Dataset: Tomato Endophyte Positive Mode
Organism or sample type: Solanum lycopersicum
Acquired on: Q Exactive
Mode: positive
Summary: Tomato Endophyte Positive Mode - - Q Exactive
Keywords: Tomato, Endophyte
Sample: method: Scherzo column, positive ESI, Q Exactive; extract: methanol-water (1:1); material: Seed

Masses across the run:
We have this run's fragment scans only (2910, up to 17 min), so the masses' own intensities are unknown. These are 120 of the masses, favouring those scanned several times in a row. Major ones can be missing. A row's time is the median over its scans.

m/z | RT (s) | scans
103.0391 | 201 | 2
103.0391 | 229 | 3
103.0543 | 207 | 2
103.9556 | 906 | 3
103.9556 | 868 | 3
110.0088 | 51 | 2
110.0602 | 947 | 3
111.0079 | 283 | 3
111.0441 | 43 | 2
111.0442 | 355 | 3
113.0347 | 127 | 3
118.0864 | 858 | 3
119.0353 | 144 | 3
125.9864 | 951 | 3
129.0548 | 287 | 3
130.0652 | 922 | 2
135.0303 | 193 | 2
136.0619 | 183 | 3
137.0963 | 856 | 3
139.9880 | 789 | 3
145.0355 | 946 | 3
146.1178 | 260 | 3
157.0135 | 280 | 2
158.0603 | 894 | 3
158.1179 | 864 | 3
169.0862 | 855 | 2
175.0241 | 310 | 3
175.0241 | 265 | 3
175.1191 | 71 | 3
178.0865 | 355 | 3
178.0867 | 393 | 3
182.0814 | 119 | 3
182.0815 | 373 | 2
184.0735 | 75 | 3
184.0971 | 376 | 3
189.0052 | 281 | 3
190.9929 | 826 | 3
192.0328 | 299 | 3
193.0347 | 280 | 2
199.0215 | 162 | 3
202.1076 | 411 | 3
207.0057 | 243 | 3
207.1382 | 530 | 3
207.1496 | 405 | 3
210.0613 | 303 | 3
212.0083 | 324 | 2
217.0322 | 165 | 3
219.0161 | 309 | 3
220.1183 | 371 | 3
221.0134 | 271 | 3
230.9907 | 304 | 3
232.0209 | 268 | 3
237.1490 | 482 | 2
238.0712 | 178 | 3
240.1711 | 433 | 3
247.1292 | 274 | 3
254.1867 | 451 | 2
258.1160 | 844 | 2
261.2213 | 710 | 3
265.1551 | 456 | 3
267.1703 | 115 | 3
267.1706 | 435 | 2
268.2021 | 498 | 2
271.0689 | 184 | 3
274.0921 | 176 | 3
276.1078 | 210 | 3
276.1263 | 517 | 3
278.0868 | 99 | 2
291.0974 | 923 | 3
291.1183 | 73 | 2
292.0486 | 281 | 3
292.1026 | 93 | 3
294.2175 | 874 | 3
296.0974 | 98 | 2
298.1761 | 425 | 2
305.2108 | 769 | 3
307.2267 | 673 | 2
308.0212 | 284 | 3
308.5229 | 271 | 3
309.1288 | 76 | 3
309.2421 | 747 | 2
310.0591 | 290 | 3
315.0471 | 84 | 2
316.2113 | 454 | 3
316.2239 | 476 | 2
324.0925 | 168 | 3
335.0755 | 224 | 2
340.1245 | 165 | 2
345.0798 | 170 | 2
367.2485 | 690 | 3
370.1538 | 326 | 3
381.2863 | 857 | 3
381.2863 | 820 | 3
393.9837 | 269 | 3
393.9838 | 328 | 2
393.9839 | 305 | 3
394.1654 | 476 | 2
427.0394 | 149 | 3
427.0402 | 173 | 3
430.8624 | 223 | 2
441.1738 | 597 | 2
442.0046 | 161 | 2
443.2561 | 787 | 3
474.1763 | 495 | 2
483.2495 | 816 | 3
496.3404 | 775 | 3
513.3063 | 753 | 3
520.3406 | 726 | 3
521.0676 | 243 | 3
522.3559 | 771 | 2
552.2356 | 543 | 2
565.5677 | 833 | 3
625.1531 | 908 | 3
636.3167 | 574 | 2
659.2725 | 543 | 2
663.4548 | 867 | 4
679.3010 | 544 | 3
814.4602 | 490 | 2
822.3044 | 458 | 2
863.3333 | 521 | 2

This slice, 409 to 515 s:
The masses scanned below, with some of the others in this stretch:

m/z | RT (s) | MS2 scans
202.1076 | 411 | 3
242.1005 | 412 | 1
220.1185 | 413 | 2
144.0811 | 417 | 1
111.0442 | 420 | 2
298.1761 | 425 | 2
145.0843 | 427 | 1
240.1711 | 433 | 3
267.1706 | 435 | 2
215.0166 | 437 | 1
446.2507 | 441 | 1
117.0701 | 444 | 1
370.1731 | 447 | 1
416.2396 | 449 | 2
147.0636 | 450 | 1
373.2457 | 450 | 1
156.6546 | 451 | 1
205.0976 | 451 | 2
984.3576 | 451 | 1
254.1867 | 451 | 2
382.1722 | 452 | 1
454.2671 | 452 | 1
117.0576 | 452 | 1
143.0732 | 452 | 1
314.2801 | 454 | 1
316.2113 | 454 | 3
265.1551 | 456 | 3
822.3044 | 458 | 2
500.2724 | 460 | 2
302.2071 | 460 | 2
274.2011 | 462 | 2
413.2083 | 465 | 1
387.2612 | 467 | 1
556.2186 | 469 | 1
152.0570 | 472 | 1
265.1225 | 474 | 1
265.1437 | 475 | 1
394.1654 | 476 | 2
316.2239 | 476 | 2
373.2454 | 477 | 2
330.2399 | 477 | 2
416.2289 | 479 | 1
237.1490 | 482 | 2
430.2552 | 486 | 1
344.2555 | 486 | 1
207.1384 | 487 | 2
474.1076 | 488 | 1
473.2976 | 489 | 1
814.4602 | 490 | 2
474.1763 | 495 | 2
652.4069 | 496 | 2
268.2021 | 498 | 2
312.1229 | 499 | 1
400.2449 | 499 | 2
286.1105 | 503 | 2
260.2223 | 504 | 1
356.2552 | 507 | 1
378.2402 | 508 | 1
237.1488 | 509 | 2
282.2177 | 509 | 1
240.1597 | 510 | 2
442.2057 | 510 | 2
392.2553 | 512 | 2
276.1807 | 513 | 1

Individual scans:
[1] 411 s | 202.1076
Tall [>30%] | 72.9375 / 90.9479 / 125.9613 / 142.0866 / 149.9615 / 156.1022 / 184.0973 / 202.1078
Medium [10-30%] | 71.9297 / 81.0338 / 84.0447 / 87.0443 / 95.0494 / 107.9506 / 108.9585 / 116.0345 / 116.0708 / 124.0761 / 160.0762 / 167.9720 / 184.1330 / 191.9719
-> Tentative composition C9H16NO4+.

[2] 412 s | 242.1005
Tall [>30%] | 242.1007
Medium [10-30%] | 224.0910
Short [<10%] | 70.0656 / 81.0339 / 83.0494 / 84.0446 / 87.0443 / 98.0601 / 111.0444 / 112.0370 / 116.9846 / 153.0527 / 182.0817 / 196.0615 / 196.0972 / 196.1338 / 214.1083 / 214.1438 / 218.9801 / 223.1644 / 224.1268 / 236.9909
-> The ion is C9H17NNaO5+.
Peak assignments: m/z 70.0656 C4H8N+ loss of C5H9NaO5; m/z 81.0339 C5H5O+; m/z 83.0494 C5H7O+ loss of C4H10NNaO4; m/z 84.0446 C4H6NO+ loss of C5H11NaO4; m/z 87.0443 C4H7O2+ loss of C5H10NNaO3; m/z 98.0601 C5H8NO+ loss of C4H9NaO4; m/z 111.0444 C6H7O2+; m/z 112.0370 C3H7NNaO2+ loss of C6H10O3; m/z 153.0527 C6H10NaO3+ loss of C3H7NO2; m/z 182.0817 C9H12NO3+; m/z 242.1007 C9H17NNaO5+ precursor

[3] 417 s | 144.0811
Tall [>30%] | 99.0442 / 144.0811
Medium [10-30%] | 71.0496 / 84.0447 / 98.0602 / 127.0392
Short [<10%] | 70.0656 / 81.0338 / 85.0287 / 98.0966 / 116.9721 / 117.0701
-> Tentative composition C10H10N+. A better scan would help confirm this. Much of the strong signal is not assigned to this ion.

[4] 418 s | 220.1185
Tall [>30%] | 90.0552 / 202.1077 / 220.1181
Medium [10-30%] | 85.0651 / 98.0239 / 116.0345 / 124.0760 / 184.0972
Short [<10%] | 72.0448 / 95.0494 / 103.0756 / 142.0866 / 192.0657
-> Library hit: pantothenic acid; C9H17NO5; [M+H]+; CC(C)(CO)C(O)C(=O)NCCC(=O)O. A positional isomer or stereoisomer could give the same spectrum. Belongs to Organic oxygen compounds / Organooxygen compounds.
Peak assignments: m/z 72.0448 C3H6NO+ loss of C6H12O4; m/z 85.0651 C5H9O+ loss of C4H9NO4; m/z 90.0552 C3H8NO2+ loss of C6H10O3; m/z 95.0494 C6H7O+; m/z 98.0239 C4H4NO2+; m/z 103.0756 C5H11O2+ loss of C4H7NO3; m/z 116.0345 C4H6NO3+ loss of C5H12O2; m/z 124.0760 C7H10NO+; m/z 142.0866 C7H12NO2+ loss of C2H6O3; m/z 184.0972 C9H14NO3+ loss of 2 H2O; m/z 202.1077 C9H16NO4+ loss of H2O; m/z 220.1181 C9H18NO5+ precursor

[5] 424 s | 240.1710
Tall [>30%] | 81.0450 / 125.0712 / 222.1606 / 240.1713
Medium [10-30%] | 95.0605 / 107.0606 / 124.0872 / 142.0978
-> [M+H]+ of C12H21N3O2, probably CCCCCC(=O)NC(CO)Cc1cnc[nH]1. Likely class: Fatty Acyls.
Peak assignments: m/z 81.0450 C4H5N2+ loss of C8H17NO2; m/z 95.0605 C5H7N2+ loss of C7H15NO2; m/z 107.0606 C6H7N2+ loss of C6H15NO2; m/z 124.0872 C6H10N3+ loss of C6H12O2; m/z 125.0712 C6H9N2O+ loss of C6H13NO; m/z 142.0978 C6H12N3O+ loss of C6H10O; m/z 222.1606 C12H20N3O+ loss of H2O; m/z 240.1713 C12H22N3O2+ precursor
Possible structures for C12H21N3O2 [M+H]+ (probability): CCCCCC(=O)NC(CO)Cc1cnc[nH]1, p=0.73; not listed, p=0.27

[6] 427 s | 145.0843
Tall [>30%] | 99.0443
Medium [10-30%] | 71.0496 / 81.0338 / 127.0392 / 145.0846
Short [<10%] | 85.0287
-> Fragments with one fitting formula: 99.0443 C5H7O2+, 85.0287 C4H5O2+, 71.0496 C4H7O+.

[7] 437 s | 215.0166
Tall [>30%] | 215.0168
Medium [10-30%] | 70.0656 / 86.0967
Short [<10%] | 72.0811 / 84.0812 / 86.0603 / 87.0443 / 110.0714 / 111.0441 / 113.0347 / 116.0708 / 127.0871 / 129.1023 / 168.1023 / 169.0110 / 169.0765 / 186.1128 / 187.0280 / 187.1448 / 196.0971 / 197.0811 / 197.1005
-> Losses from the precursor: CH2O2 to 169.0110. Fragments with one fitting formula: 87.0443 C4H7O2+.

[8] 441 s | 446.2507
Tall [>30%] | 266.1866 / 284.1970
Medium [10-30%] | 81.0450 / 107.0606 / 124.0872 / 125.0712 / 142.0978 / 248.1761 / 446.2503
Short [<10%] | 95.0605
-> C20H36N3O8+; most likely C20H35N3O8 as [M+H]+. No structure assigned.
Peak assignments: m/z 81.0450 C4H5N2+; m/z 95.0605 C5H7N2+; m/z 107.0606 C6H7N2+; m/z 124.0872 C6H10N3+; m/z 125.0712 C6H9N2O+; m/z 142.0978 C6H12N3O+; m/z 248.1761 C14H22N3O+ loss of C6H14O7; m/z 266.1866 C14H24N3O2+ loss of C6H12O6; m/z 284.1970 C14H26N3O3+ loss of C6H10O5; m/z 446.2503 C20H36N3O8+ precursor

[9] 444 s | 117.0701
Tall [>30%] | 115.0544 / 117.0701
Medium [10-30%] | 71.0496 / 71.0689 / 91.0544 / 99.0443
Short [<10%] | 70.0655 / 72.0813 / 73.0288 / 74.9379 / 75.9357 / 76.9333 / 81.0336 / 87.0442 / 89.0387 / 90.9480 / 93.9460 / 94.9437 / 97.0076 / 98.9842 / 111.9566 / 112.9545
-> The ion is C9H9+. A better scan would help confirm this.

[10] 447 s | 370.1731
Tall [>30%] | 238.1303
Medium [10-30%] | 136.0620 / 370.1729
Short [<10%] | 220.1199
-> [M+H]+ of C15H23N5O6; a weak lead is CC(C)(O)C(O)CNc1ncnc2c1ncn2C1OC(CO)C(O)C1O or something close to it. Likely class: Purine nucleosides.
Peak assignments: m/z 136.0620 C5H6N5+; m/z 220.1199 C10H14N5O+ loss of C5H10O5; m/z 238.1303 C10H16N5O2+ loss of C5H8O4; m/z 370.1729 C15H24N5O6+ precursor
Possible structures for C15H23N5O6 [M+H]+ (probability): CC(C)(O)C(O)CNc1ncnc2c1ncn2C1OC(CO)C(O)C1O, p=0.18; OCC(CO)CCNc1ncnc2c1ncn2C1OC(CO)C(O)C1O (in silico), p=0.07; CC(O)(CO)CCNc1ncnc2c1ncn2C1OC(CO)C(O)C1O (in silico), p=0.04; not listed, p=0.71

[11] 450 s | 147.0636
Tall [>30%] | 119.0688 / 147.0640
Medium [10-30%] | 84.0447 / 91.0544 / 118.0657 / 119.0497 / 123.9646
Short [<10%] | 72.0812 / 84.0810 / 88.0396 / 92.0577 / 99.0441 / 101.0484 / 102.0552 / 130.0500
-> The ion is C9H8NO+. The selected precursor is its M+1 isotope peak.

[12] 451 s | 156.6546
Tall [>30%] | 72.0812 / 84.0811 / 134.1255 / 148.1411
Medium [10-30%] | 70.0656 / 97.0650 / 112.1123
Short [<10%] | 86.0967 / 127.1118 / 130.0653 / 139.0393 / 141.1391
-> No confident match or formula.

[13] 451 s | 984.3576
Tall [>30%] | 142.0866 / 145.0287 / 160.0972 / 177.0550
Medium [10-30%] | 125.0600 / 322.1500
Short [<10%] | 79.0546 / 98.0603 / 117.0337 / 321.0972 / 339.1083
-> Tentative composition C41H62NO26+.
Peak assignments: m/z 79.0546 C6H7+; m/z 98.0603 C5H8NO+; m/z 117.0337 C8H5O+; m/z 125.0600 C7H9O2+; m/z 142.0866 C7H12NO2+; m/z 145.0287 C9H5O2+; m/z 160.0972 C7H14NO3+; m/z 177.0550 C10H9O3+; m/z 321.0972 C16H17O7+; m/z 322.1500 C13H24NO8+; m/z 339.1083 C16H19O8+

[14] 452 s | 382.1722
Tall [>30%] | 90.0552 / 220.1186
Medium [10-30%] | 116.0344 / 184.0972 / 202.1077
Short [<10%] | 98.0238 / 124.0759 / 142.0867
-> [M+H]+ of C15H27NO10; a weak lead is CC(C)(COC1OC(CO)C(O)C(O)C1O)C(O)C(=O)NCCC(=O)O or something close to it.
Peak assignments: m/z 90.0552 C3H8NO2+; m/z 98.0238 C4H4NO2+; m/z 116.0344 C4H6NO3+; m/z 124.0759 C7H10NO+; m/z 142.0867 C7H12NO2+; m/z 184.0972 C9H14NO3+ loss of C6H14O7; m/z 202.1077 C9H16NO4+ loss of C6H12O6; m/z 220.1186 C9H18NO5+ loss of C6H10O5
Possible structures for C15H27NO10 [M+H]+ (probability): CC(C)(COC1OC(CO)C(O)C(O)C1O)C(O)C(=O)NCCC(=O)O, p=0.23; not listed, p=0.77

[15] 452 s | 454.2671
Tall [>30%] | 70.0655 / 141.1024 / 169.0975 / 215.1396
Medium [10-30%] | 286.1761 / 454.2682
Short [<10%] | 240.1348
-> [M+H]+ of C21H35N5O6; probably CC(N)C(=O)N1CCCC1C(=O)NC(C)C(=O)N1CCCC1C(=O)NC(C(=O)O)C(C)C or a near isomer. Likely class: Polypeptides.
Peak assignments: m/z 70.0655 C4H8N+; m/z 141.1024 C7H13N2O+; m/z 169.0975 C8H13N2O2+; m/z 215.1396 C10H19N2O3+; m/z 240.1348 C11H18N3O3+; m/z 286.1761 C13H24N3O4+ loss of C8H12N2O2; m/z 454.2682 C21H36N5O6+ precursor

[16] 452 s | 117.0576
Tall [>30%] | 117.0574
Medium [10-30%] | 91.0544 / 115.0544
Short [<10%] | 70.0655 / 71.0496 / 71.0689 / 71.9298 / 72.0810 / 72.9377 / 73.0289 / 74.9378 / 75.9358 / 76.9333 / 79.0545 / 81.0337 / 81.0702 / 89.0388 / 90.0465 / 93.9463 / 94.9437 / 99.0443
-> Losses from the precursor: HCN to 90.0465. Fragments with one fitting formula: 89.0388 C7H5+.

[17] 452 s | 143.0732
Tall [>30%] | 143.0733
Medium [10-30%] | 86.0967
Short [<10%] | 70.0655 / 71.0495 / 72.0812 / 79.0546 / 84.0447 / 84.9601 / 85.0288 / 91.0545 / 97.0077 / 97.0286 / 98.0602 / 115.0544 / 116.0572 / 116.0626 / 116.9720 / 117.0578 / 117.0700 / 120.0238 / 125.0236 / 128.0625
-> Losses from the precursor: HCN to 116.0626. Fragments with one fitting formula: 115.0544 C9H7+.

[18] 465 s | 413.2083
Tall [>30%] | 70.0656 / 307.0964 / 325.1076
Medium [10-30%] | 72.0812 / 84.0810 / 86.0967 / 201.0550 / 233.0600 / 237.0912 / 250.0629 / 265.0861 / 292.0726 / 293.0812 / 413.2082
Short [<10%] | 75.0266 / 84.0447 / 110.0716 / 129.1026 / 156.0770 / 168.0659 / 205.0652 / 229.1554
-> C23H29N2O5+; most likely C23H28N2O5 as [M+H]+. No structure assigned.
Peak assignments: m/z 70.0656 C4H8N+; m/z 72.0812 C4H10N+; m/z 84.0447 C4H6NO+; m/z 84.0810 C5H10N+; m/z 86.0967 C5H12N+; m/z 129.1026 C6H13N2O+; m/z 168.0659 C8H10NO3+; m/z 201.0550 C12H9O3+; m/z 205.0652 C15H9O+; m/z 229.1554 C11H21N2O3+ loss of C12H8O2; m/z 237.0912 C16H13O2+ loss of C7H16N2O3; m/z 250.0629 C16H10O3+•; m/z 265.0861 C17H13O3+ loss of C6H16N2O2; m/z 325.1076 C19H17O5+ loss of C4H12N2; m/z 413.2082 C23H29N2O5+ precursor

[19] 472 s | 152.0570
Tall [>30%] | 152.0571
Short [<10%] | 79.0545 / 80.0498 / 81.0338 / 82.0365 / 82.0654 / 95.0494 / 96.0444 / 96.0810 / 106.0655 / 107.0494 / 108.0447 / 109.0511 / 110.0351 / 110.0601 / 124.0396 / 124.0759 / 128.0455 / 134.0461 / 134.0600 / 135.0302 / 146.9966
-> The ion is C5H6N5O+.

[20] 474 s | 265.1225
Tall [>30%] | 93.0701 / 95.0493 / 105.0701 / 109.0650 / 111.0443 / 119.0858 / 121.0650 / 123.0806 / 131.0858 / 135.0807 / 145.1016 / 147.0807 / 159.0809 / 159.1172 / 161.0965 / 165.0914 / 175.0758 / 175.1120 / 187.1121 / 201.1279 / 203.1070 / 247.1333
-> Formula candidates: C18H17O2+ 0.85. If C18H17O2+: fragments: 175.0758 C11H11O2+, 165.0914 C10H13O2+, 161.0965 C11H13O+, 159.0809 C11H11O+, 147.0807 C10H11O+, 145.1016 C11H13+, 135.0807 C9H11O+, 131.0858 C10H11+, 123.0806 C8H11O+, 121.0650 C8H9O+, 119.0858 C9H11+, 111.0443 C6H7O2+, 109.0650 C7H9O+, 105.0701 C8H9+, 95.0493 C6H7O+, 93.0701 C7H9+.

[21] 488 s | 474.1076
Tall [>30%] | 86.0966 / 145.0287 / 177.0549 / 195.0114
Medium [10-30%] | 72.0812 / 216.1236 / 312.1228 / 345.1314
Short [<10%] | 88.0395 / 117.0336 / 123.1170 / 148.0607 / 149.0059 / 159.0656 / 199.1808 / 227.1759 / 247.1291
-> Fragments with one fitting formula: 88.0395 C3H6NO2+, 86.0966 C5H12N+, 72.0812 C4H10N+. Possible markers: 86.0966 (leucine or isoleucine immonium).

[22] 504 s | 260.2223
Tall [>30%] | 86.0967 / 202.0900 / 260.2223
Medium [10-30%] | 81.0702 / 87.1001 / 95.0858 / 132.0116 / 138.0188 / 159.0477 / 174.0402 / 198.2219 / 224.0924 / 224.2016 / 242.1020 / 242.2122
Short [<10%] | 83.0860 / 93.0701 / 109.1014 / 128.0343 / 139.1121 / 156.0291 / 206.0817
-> Tentative composition C14H30NO3+.
Peak assignments: m/z 81.0702 C6H9+; m/z 83.0860 C6H11+ loss of C8H19NO3; m/z 86.0967 C5H12N+ loss of C9H18O3; m/z 93.0701 C7H9+; m/z 95.0858 C7H11+; m/z 109.1014 C8H13+; m/z 139.1121 C9H15O+; m/z 198.2219 C13H28N+ loss of CH2O3; m/z 224.2016 C14H26NO+ loss of 2 H2O; m/z 242.2122 C14H28NO2+ loss of H2O; m/z 260.2223 C14H30NO3+ precursor

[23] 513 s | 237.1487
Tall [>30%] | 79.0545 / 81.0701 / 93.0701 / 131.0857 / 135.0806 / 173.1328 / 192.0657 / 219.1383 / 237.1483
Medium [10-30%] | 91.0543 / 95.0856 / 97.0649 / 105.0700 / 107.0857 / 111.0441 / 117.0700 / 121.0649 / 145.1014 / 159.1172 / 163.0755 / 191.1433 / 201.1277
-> The ion is C14H21O3+.
Peak assignments: m/z 79.0545 C6H7+ loss of C8H14O3; m/z 81.0701 C6H9+ loss of C8H12O3; m/z 91.0543 C7H7+ loss of C7H14O3; m/z 93.0701 C7H9+ loss of C7H12O3; m/z 95.0856 C7H11+ loss of C7H10O3; m/z 97.0649 C6H9O+ loss of C8H12O2; m/z 105.0700 C8H9+ loss of C6H12O3; m/z 107.0857 C8H11+ loss of C6H10O3; m/z 111.0441 C6H7O2+ loss of C8H14O; m/z 117.0700 C9H9+ loss of C5H12O3; m/z 121.0649 C8H9O+ loss of C6H12O2; m/z 131.0857 C10H11+ loss of C4H10O3; m/z 135.0806 C9H11O+ loss of C5H10O2; m/z 145.1014 C11H13+ loss of C3H8O3; m/z 159.1172 C12H15+ loss of C2H6O3; m/z 163.0755 C10H11O2+ loss of C4H10O; m/z 173.1328 C13H17+ loss of CH2O2 + H2O; m/z 191.1433 C13H19O+ loss of CH2O2; m/z 201.1277 C14H17O+ loss of 2 H2O; m/z 219.1383 C14H19O2+ loss of H2O; m/z 237.1483 C14H21O3+ precursor

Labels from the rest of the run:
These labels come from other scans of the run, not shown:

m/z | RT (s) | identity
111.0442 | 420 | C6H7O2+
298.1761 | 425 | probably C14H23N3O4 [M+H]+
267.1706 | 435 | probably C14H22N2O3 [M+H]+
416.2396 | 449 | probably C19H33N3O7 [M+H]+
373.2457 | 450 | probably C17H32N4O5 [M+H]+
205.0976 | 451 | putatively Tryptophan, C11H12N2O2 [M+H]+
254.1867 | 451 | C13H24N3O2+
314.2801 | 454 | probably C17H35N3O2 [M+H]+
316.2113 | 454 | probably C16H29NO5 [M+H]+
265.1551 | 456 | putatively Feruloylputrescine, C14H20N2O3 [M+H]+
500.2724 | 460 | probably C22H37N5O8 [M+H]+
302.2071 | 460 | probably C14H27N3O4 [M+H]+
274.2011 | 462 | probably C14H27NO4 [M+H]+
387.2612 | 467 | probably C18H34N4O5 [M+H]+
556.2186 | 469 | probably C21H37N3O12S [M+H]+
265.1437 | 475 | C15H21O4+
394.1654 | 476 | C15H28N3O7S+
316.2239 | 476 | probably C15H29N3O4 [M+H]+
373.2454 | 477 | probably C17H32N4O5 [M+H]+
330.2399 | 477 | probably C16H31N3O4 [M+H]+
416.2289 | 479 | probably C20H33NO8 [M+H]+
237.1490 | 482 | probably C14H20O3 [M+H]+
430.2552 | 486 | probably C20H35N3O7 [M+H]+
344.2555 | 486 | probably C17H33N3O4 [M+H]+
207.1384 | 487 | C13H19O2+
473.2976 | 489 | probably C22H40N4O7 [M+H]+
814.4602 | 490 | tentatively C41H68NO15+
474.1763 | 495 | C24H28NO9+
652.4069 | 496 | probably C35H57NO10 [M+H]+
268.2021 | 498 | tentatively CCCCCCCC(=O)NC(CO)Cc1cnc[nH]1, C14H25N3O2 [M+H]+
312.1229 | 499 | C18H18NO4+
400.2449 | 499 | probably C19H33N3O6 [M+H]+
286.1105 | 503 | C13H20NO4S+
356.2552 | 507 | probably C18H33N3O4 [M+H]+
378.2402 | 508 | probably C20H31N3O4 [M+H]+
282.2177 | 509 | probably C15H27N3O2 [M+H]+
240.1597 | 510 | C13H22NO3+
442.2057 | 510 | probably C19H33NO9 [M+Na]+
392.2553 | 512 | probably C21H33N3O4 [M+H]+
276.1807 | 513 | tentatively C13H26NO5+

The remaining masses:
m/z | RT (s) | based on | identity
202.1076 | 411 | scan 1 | tentatively C9H16NO4+
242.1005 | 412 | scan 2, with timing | probably [M+Na]+ of the molecule that gives 220.1185 (putatively pantothenic acid)
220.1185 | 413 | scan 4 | putatively pantothenic acid, C9H17NO5 [M+H]+
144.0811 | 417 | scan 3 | tentatively C10H10N+ (the spectrum may be mixed)
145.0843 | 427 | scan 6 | unassigned
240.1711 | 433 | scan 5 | likely CCCCCC(=O)NC(CO)Cc1cnc[nH]1, C12H21N3O2 [M+H]+
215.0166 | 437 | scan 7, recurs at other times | unassigned (perhaps background, or a peak's tail)
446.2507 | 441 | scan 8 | probably C20H35N3O8 [M+H]+
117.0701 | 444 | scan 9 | probably C9H9+
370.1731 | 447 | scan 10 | tentatively CC(C)(O)C(O)CNc1ncnc2c1ncn2C1OC(CO)C(O)C1O or an isomer, C15H23N5O6 [M+H]+
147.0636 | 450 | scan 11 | perhaps an isotope peak of C9H8NO+
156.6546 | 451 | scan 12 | unassigned
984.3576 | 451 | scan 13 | tentatively C41H62NO26+
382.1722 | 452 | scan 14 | tentatively CC(C)(COC1OC(CO)C(O)C(O)C1O)C(O)C(=O)NCCC(=O)O or an isomer, C15H27NO10 [M+H]+
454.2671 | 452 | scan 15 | likely CC(N)C(=O)N1CCCC1C(=O)NC(C)C(=O)N1CCCC1C(=O)NC(C(=O)O)C(C)C or an isomer, C21H35N5O6 [M+H]+
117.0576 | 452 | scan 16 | unassigned
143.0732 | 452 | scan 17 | unassigned
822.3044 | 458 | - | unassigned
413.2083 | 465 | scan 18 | probably C23H28N2O5 [M+H]+
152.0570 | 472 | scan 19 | probably C5H6N5O+
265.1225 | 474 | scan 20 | unassigned
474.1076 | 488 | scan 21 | unassigned
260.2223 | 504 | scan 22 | tentatively C14H30NO3+
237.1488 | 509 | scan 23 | C14H21O3+

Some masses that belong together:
- At 413 s, 2 masses probably come from one molecule, putatively pantothenic acid (C9H17NO5): 220.1185 [M+H]+ and 242.1005 [M+Na]+.